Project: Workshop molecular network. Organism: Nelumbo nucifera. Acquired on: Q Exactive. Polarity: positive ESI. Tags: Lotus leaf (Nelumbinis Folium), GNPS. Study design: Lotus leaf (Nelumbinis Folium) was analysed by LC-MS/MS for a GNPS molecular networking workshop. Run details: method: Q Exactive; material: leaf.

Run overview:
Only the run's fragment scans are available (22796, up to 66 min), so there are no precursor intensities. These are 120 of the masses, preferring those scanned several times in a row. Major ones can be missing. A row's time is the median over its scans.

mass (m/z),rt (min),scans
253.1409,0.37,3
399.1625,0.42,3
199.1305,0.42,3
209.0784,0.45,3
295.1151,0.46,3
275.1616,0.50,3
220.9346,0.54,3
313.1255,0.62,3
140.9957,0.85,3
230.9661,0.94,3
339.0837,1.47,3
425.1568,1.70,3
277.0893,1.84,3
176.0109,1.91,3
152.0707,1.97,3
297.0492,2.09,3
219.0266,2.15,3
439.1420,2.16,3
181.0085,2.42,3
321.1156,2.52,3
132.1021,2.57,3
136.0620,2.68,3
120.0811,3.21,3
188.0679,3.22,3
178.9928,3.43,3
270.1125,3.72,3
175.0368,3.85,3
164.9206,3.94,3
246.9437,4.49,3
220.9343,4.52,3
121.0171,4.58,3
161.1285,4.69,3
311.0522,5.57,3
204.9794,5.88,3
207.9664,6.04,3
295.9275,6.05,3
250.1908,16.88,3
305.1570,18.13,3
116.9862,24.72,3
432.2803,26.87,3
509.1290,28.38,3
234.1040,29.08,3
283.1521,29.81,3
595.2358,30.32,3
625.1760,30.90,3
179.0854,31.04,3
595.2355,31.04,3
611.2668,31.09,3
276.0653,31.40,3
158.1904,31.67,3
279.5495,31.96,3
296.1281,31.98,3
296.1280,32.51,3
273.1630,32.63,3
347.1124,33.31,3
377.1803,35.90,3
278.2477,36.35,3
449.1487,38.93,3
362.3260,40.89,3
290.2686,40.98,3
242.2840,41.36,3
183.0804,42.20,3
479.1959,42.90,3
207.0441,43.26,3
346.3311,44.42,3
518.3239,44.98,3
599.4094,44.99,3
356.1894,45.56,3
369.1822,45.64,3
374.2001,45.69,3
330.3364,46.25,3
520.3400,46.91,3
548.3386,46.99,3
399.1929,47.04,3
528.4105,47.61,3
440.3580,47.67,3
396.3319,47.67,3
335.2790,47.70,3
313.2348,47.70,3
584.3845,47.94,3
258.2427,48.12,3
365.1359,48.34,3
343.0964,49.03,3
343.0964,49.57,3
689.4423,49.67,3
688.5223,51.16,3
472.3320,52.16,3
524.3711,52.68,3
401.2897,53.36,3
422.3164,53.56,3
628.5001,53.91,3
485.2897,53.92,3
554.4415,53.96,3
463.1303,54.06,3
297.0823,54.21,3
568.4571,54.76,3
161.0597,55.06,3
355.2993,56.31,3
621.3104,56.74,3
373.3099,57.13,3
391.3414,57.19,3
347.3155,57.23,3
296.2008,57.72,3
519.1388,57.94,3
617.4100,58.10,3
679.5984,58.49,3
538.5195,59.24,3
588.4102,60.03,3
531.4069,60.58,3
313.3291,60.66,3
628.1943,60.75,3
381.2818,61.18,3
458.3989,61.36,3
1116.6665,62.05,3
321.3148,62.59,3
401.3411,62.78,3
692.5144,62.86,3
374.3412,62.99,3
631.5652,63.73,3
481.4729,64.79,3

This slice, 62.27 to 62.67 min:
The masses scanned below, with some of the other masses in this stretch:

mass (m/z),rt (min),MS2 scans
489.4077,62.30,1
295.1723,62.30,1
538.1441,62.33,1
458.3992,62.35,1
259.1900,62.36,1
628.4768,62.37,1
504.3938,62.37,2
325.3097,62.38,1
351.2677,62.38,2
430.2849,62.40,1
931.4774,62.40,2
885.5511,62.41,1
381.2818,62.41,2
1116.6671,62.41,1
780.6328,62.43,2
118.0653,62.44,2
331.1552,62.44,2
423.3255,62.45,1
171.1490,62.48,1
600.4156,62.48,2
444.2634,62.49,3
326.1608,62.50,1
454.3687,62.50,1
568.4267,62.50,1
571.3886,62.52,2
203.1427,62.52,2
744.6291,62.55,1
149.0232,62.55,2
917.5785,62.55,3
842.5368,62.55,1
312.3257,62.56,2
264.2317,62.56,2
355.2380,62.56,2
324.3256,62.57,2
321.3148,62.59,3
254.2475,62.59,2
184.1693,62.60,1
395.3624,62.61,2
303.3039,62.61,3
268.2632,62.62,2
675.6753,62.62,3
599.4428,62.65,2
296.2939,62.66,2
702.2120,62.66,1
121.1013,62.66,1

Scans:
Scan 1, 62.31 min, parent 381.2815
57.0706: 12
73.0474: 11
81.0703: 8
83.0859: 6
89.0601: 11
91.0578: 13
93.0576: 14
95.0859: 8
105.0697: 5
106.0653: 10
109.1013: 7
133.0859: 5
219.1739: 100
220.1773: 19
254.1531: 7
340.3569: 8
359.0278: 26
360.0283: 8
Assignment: Small ions: 133.0859 C6H13O3+, 109.1013 C8H13+, 106.0653 C7H8N+, 105.0697 C8H9+, 95.0859 C7H11+, 89.0601 C4H9O2+, 83.0859 C6H11+, 81.0703 C6H9+. Formula: undetermined. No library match.

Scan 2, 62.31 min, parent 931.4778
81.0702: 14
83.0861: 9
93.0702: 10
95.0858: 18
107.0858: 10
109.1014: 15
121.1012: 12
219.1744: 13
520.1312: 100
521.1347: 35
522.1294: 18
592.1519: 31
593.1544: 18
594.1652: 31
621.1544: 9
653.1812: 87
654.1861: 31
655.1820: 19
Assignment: Small ions: 121.1012 C9H13+, 109.1014 C8H13+, 107.0858 C8H11+, 95.0858 C7H11+, 93.0702 C7H9+, 83.0861 C6H11+, 81.0702 C6H9+. Formula: undetermined. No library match.

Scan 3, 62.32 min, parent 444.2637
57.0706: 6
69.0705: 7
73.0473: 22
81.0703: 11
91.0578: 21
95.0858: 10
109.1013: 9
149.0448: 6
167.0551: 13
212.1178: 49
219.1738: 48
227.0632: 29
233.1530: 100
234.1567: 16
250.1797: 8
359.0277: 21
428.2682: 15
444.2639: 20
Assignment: Small ions: 149.0448 C5H9O5+, 109.1013 C8H13+, 95.0858 C7H11+, 81.0703 C6H9+. Formula: undetermined. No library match.

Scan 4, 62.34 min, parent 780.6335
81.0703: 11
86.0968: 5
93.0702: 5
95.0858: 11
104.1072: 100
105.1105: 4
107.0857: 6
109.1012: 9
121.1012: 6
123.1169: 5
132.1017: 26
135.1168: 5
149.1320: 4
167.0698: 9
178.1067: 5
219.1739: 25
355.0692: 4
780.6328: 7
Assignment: Best ion formula, uncertain: C46H86NO8+.
Peak assignments:
- 780.6328: C46H86NO8+ (precursor)
- 219.1739: C15H23O+
- 178.1067: C7H16NO4+
- 167.0698: C9H11O3+
- 135.1168: C10H15+
- 132.1017: C6H14NO2+
- 123.1169: C9H15+
- 121.1012: C9H13+
- 109.1012: C8H13+
- 107.0857: C8H11+
- 104.1072: C5H14NO+
- 95.0858: C7H11+
- 93.0702: C7H9+
- 86.0968: C5H12N+
- 81.0703: C6H9+

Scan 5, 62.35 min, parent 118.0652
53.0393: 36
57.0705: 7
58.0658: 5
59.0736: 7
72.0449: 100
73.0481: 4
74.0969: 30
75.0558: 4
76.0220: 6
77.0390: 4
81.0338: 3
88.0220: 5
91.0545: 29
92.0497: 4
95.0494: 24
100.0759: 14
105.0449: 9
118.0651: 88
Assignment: Ion formula C8H8N+; adduct and structure open.

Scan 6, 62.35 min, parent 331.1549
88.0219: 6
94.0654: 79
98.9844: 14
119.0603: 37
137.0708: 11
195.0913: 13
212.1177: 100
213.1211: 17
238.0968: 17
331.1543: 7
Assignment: Best ion formula, uncertain: C20H19N4O+.
Ranked candidates for C20H18N4O [M+H]+:
- 1-(N,N'-diphenylcarbamimidoyl)-3-phenylurea, O=C(NC(=Nc1ccccc1)Nc1ccccc1)Nc1ccccc1 34%
- none of these 66%
Peak assignments:
- 331.1543: C20H19N4O+ (precursor)
- 238.0968: C14H12N3O+
- 212.1177: C13H14N3+
- 195.0913: C13H11N2+
- 137.0708: C7H9N2O+
- 119.0603: C7H7N2+
- 94.0654: C6H8N+

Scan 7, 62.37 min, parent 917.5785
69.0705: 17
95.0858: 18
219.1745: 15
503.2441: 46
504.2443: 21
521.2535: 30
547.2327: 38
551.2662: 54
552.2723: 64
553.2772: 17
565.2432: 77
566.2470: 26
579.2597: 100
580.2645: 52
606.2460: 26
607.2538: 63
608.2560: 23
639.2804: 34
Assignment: Small ions: 95.0858 C7H11+. Formula: undetermined. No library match.

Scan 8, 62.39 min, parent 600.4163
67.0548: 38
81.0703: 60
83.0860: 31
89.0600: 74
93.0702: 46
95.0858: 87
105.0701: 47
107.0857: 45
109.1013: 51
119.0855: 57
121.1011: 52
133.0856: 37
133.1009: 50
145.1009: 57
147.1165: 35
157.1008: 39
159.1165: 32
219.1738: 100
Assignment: Small ions: 157.1008 C12H13+, 147.1165 C11H15+, 145.1009 C11H13+, 133.1009 C10H13+, 133.0856 C6H13O3+, 121.1011 C9H13+, 119.0855 C9H11+, 109.1013 C8H13+, 107.0857 C8H11+, 105.0701 C8H9+, 95.0858 C7H11+, 93.0702 C7H9+, 89.0600 C4H9O2+, 83.0860 C6H11+, 81.0703 C6H9+. Possible markers: 133.0856 (polyethylene glycol unit), 89.0600 (polyethylene glycol unit). Formula: undetermined. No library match.

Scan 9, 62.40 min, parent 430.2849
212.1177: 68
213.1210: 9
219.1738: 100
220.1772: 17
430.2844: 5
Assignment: Best ion formula, uncertain: C28H36N3O+.
Ranked candidates for C28H35N3O [M+H]+:
- CC(C)(C)c1cc(CNC(=Nc2ccccc2)Nc2ccccc2)cc(C(C)(C)C)c1O (in silico) 13%
- none of these 87%
Peak assignments:
- 430.2844: C28H36N3O+ (precursor)
- 219.1738: C15H23O+
- 212.1177: C13H14N3+

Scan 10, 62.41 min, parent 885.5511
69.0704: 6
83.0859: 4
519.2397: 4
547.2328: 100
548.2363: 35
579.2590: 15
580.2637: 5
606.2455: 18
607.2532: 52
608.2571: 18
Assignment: Best ion formula, uncertain: C55H73N4O6+.

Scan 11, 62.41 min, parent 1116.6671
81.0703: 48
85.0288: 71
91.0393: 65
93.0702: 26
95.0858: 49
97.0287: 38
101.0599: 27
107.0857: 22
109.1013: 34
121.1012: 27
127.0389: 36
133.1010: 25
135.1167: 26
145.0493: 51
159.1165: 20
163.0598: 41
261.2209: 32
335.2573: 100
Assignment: Small ions: 135.1167 C10H15+, 133.1010 C10H13+, 127.0389 C6H7O3+, 121.1012 C9H13+, 109.1013 C8H13+, 107.0857 C8H11+, 101.0599 C5H9O2+, 97.0287 C5H5O2+, 95.0858 C7H11+, 93.0702 C7H9+, 91.0393 C3H7O3+, 85.0288 C4H5O2+, 81.0703 C6H9+. Formula: undetermined. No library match.

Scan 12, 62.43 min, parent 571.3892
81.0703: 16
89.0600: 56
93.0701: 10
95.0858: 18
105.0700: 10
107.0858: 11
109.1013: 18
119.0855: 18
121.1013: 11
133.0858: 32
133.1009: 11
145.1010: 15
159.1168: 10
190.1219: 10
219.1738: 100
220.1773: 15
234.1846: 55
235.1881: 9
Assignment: Small ions: 159.1168 C12H15+, 145.1010 C11H13+, 133.1009 C10H13+, 133.0858 C6H13O3+, 121.1013 C9H13+, 119.0855 C9H11+, 109.1013 C8H13+, 107.0858 C8H11+, 105.0700 C8H9+, 95.0858 C7H11+, 93.0701 C7H9+, 89.0600 C4H9O2+, 81.0703 C6H9+. Possible markers: 133.0858 (polyethylene glycol unit), 89.0600 (polyethylene glycol unit). Formula: undetermined. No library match.

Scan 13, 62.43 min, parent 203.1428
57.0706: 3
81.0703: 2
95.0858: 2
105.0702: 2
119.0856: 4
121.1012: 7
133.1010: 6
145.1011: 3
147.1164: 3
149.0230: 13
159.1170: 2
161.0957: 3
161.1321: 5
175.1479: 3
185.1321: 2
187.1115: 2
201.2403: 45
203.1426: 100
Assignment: Best ion formula, uncertain: C14H19O+.

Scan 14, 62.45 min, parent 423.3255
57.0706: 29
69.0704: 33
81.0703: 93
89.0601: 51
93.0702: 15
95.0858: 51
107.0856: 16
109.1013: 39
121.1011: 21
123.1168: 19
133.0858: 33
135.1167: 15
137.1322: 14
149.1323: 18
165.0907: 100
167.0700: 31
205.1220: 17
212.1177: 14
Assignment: Ion formula C29H43O2+; adduct and structure open. Likely class: Prenol lipids.
Peak assignments:
- 205.1220: C13H17O2+
- 165.0907: C10H13O2+
- 149.1323: C11H17+
- 137.1322: C10H17+
- 135.1167: C10H15+
- 123.1168: C9H15+
- 121.1011: C9H13+
- 109.1013: C8H13+
- 107.0856: C8H11+
- 95.0858: C7H11+
- 93.0702: C7H9+
- 81.0703: C6H9+
- 69.0704: C5H9+
- 57.0706: C4H9+

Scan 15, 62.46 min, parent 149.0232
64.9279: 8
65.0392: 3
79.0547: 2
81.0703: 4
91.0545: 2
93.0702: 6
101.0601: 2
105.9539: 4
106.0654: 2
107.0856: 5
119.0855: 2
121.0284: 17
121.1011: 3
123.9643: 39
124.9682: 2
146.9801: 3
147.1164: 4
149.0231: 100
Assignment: Best ion formula, uncertain: C8H5O3+.

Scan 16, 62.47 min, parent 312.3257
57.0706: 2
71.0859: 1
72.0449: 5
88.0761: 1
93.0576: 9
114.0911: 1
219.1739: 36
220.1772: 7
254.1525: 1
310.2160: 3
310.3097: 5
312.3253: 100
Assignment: C20H42NO+; most likely C20H41NO as [M+H]+. No structure assigned.

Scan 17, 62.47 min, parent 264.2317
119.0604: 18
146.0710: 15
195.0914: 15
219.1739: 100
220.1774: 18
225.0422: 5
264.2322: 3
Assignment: Best ion formula, uncertain: C17H30NO+.
Peak assignments:
- 264.2322: C17H30NO+ (precursor)
- 219.1739: C15H23O+

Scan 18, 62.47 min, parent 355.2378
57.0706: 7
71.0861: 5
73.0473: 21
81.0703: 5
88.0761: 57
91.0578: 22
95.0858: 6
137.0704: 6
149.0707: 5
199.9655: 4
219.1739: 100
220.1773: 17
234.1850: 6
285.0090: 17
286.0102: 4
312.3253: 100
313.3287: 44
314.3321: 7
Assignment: Tentatively 1-[(3,5-ditert-butyl-4-hydroxyphenyl)methyl]-3-phenylurea, CC(C)(C)c1cc(CNC(=O)Nc2ccccc2)cc(C(C)(C)C)c1O or a related isomer (C22H30N2O2, [M+H]+). Some main peaks are unassigned, so the spectrum may be mixed.

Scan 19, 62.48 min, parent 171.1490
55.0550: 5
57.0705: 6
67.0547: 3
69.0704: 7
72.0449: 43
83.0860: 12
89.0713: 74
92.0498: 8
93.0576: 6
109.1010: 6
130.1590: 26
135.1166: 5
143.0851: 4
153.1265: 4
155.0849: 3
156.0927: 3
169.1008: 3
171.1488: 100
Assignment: [M+H]+ of C9H18N2O; best candidate, uncertain: 3-Cyclohexyl-1,1-dimethylurea, CN(C)C(=O)NC1CCCCC1.
Ranked candidates for C9H18N2O [M+H]+:
- 3-Cyclohexyl-1,1-dimethylurea, CN(C)C(=O)NC1CCCCC1 51%
- none of these 49%
Peak assignments:
- 171.1488: C9H19N2O+ (precursor)
- 109.1010: C8H13+
- 92.0498: C6H6N+
- 89.0713: C3H9N2O+
- 83.0860: C6H11+
- 72.0449: C3H6NO+
- 69.0704: C5H9+
- 67.0547: C5H7+
- 57.0705: C4H9+
- 55.0550: C4H7+

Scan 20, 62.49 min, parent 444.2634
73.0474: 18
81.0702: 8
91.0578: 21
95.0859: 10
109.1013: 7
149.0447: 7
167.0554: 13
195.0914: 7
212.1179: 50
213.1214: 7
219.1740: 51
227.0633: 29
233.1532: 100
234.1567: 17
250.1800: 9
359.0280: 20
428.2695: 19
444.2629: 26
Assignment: Small ions: 149.0447 C5H9O5+, 109.1013 C8H13+, 95.0859 C7H11+, 81.0702 C6H9+. Formula: undetermined. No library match.

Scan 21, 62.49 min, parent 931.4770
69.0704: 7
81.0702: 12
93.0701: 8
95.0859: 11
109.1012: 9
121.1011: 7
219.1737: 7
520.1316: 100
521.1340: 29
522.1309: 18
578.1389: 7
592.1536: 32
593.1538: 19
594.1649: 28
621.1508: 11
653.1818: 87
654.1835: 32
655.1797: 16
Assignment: Small ions: 121.1011 C9H13+, 109.1012 C8H13+, 95.0859 C7H11+, 93.0701 C7H9+, 81.0702 C6H9+, 69.0704 C5H9+. Formula: undetermined. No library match.

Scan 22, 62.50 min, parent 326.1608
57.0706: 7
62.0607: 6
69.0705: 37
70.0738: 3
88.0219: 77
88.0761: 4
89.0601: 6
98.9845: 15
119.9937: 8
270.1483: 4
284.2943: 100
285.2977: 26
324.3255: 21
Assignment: C17H28NOS2+; most likely C17H27NOS2 as [M+H]+. No structure assigned. Some main peaks are unassigned, so the spectrum may be mixed.

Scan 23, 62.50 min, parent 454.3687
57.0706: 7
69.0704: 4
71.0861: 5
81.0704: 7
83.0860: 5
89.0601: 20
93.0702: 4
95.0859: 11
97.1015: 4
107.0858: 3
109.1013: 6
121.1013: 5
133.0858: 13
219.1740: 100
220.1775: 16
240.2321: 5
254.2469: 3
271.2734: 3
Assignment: Best ion formula, uncertain: C30H48NO2+.
Peak assignments:
- 240.2321: C15H30NO+
- 219.1740: C15H23O+
- 121.1013: C9H13+
- 109.1013: C8H13+
- 95.0859: C7H11+
- 83.0860: C6H11+
- 81.0704: C6H9+
- 71.0861: C5H11+
- 57.0706: C4H9+

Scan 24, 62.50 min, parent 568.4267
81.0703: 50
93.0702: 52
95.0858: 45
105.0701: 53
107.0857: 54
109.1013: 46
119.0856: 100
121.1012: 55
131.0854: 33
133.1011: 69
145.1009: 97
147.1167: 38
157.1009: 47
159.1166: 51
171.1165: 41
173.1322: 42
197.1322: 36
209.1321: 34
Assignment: Small ions: 173.1322 C13H17+, 171.1165 C13H15+, 159.1166 C12H15+, 157.1009 C12H13+, 147.1167 C11H15+, 145.1009 C11H13+, 133.1011 C10H13+, 131.0854 C10H11+, 121.1012 C9H13+, 119.0856 C9H11+, 109.1013 C8H13+, 107.0857 C8H11+, 105.0701 C8H9+, 95.0858 C7H11+, 93.0702 C7H9+, 81.0703 C6H9+. Formula: undetermined. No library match.

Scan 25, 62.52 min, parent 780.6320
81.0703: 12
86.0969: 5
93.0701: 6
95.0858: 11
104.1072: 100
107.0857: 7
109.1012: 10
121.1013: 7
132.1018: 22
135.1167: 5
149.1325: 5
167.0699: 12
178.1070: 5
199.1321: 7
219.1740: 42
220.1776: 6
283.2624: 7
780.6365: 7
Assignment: Best ion formula, uncertain: C46H86NO8+.
Peak assignments:
- 780.6365: C46H86NO8+ (precursor)
- 219.1740: C15H23O+
- 199.1321: C11H19O3+
- 178.1070: C7H16NO4+
- 167.0699: C9H11O3+
- 149.1325: C11H17+
- 135.1167: C10H15+
- 132.1018: C6H14NO2+
- 121.1013: C9H13+
- 109.1012: C8H13+
- 107.0857: C8H11+
- 104.1072: C5H14NO+
- 95.0858: C7H11+
- 93.0701: C7H9+
- 86.0969: C5H12N+
- 81.0703: C6H9+

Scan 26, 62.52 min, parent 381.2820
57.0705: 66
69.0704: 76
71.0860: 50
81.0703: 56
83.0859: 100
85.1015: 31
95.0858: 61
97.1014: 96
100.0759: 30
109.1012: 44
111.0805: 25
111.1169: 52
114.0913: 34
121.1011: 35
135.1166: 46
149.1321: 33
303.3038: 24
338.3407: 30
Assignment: Small ions: 149.1321 C11H17+, 135.1166 C10H15+, 121.1011 C9H13+, 114.0913 C6H12NO+, 111.1169 C8H15+, 111.0805 C7H11O+, 109.1012 C8H13+, 100.0759 C5H10NO+, 97.1014 C7H13+, 95.0858 C7H11+, 85.1015 C6H13+, 83.0859 C6H11+, 81.0703 C6H9+, 71.0860 C5H11+, 69.0704 C5H9+. Formula: undetermined. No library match.

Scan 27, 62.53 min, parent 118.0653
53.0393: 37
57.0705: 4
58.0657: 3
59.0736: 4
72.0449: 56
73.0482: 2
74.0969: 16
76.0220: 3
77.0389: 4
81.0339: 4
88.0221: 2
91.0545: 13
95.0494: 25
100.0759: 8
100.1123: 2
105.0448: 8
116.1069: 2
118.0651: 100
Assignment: Ion formula C8H8N+; adduct and structure open.

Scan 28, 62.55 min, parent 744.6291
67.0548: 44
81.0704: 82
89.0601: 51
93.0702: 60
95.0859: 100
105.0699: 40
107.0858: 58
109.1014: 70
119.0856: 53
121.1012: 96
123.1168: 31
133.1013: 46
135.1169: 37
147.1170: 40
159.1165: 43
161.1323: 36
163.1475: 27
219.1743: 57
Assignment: Small ions: 161.1323 C12H17+, 147.1170 C11H15+, 135.1169 C10H15+, 133.1013 C10H13+, 123.1168 C9H15+, 121.1012 C9H13+, 119.0856 C9H11+, 109.1014 C8H13+, 107.0858 C8H11+, 105.0699 C8H9+, 95.0859 C7H11+, 93.0702 C7H9+, 89.0601 C4H9O2+, 81.0704 C6H9+, 67.0548 C5H7+. Possible markers: 89.0601 (polyethylene glycol unit). Formula: undetermined. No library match.

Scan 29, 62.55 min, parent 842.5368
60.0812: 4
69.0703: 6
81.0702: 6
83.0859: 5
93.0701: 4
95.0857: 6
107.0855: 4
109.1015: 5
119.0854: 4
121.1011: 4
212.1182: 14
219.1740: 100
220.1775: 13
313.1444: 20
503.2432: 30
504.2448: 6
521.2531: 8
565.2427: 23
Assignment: Small ions: 95.0857 C7H11+, 83.0859 C6H11+, 81.0702 C6H9+, 69.0703 C5H9+. Formula: undetermined. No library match.

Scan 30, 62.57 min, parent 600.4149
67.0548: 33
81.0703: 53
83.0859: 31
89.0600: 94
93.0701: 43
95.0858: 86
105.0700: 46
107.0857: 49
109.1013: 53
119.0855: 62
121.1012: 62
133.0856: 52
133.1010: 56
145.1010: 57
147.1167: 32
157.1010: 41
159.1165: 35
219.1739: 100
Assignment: Small ions: 159.1165 C12H15+, 157.1010 C12H13+, 147.1167 C11H15+, 145.1010 C11H13+, 133.1010 C10H13+, 133.0856 C6H13O3+, 121.1012 C9H13+, 119.0855 C9H11+, 109.1013 C8H13+, 107.0857 C8H11+, 105.0700 C8H9+, 95.0858 C7H11+, 93.0701 C7H9+, 89.0600 C4H9O2+, 83.0859 C6H11+, 81.0703 C6H9+, 67.0548 C5H7+. Possible markers: 133.0856 (polyethylene glycol unit), 89.0600 (polyethylene glycol unit). Candidate ion formulas, none certain: C29H64NO7P2+ 0.11. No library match.

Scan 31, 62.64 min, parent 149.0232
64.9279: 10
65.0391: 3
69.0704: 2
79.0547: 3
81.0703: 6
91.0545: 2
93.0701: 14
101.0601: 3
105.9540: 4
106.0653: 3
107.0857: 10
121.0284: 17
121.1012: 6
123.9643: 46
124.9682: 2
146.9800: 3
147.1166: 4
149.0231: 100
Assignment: Best ion formula, uncertain: C8H5O3+.

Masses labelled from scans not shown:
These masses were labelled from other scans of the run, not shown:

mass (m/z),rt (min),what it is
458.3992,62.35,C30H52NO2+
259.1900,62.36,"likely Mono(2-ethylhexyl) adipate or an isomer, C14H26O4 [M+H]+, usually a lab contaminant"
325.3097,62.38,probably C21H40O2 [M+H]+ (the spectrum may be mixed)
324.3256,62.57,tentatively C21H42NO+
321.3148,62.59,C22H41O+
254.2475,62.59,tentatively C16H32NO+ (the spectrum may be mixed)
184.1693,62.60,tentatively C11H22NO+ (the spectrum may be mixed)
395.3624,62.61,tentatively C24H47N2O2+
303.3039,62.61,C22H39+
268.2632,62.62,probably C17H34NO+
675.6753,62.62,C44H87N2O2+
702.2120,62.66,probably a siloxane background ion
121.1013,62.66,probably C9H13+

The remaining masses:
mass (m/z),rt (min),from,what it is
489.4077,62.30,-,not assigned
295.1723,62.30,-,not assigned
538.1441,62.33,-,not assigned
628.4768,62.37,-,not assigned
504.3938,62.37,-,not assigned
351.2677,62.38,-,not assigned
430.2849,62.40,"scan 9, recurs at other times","tentatively C28H36N3O+ (perhaps background, or a peak's tail)"
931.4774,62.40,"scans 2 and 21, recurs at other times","not assigned (perhaps background, or a peak's tail)"
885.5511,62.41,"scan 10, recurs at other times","tentatively C55H73N4O6+ (perhaps background, or a peak's tail)"
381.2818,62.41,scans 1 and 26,not assigned
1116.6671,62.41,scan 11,not assigned
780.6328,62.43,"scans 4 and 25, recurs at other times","tentatively C46H86NO8+ (perhaps background, or a peak's tail)"
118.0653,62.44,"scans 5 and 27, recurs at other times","probably C8H8N+ (perhaps background, or a peak's tail)"
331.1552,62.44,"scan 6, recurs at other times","tentatively C20H19N4O+ (perhaps background, or a peak's tail)"
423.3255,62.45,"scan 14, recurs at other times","C29H43O2+ (perhaps background, or a peak's tail)"
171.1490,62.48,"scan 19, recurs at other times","tentatively 3-Cyclohexyl-1,1-dimethylurea, C9H18N2O [M+H]+ (perhaps background, or a peak's tail)"
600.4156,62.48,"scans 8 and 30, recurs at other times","not assigned (perhaps background, or a peak's tail)"
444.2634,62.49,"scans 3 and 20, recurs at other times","not assigned (perhaps background, or a peak's tail)"
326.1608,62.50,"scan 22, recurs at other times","probably C17H27NOS2 [M+H]+ (the spectrum may be mixed) (perhaps background, or a peak's tail)"
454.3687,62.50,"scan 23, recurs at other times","tentatively C30H48NO2+ (perhaps background, or a peak's tail)"
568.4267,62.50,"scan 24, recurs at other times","not assigned (perhaps background, or a peak's tail)"
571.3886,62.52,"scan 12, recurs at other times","not assigned (perhaps background, or a peak's tail)"
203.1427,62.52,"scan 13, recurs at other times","tentatively C14H19O+ (perhaps background, or a peak's tail)"
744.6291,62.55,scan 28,not assigned
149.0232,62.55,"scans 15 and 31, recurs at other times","tentatively C8H5O3+ (perhaps background, or a peak's tail)"
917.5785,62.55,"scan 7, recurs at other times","not assigned (perhaps background, or a peak's tail)"
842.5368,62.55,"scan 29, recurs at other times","not assigned (perhaps background, or a peak's tail)"
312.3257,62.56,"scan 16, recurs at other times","probably C20H41NO [M+H]+ (perhaps background, or a peak's tail)"
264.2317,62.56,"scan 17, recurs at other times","tentatively C17H30NO+ (perhaps background, or a peak's tail)"
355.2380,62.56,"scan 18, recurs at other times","tentatively 1-[(3,5-ditert-butyl-4-hydroxyphenyl)methyl]-3-phenylurea or an isomer, C22H30N2O2 [M+H]+ (the spectrum may be mixed) (perhaps background, or a peak's tail)"
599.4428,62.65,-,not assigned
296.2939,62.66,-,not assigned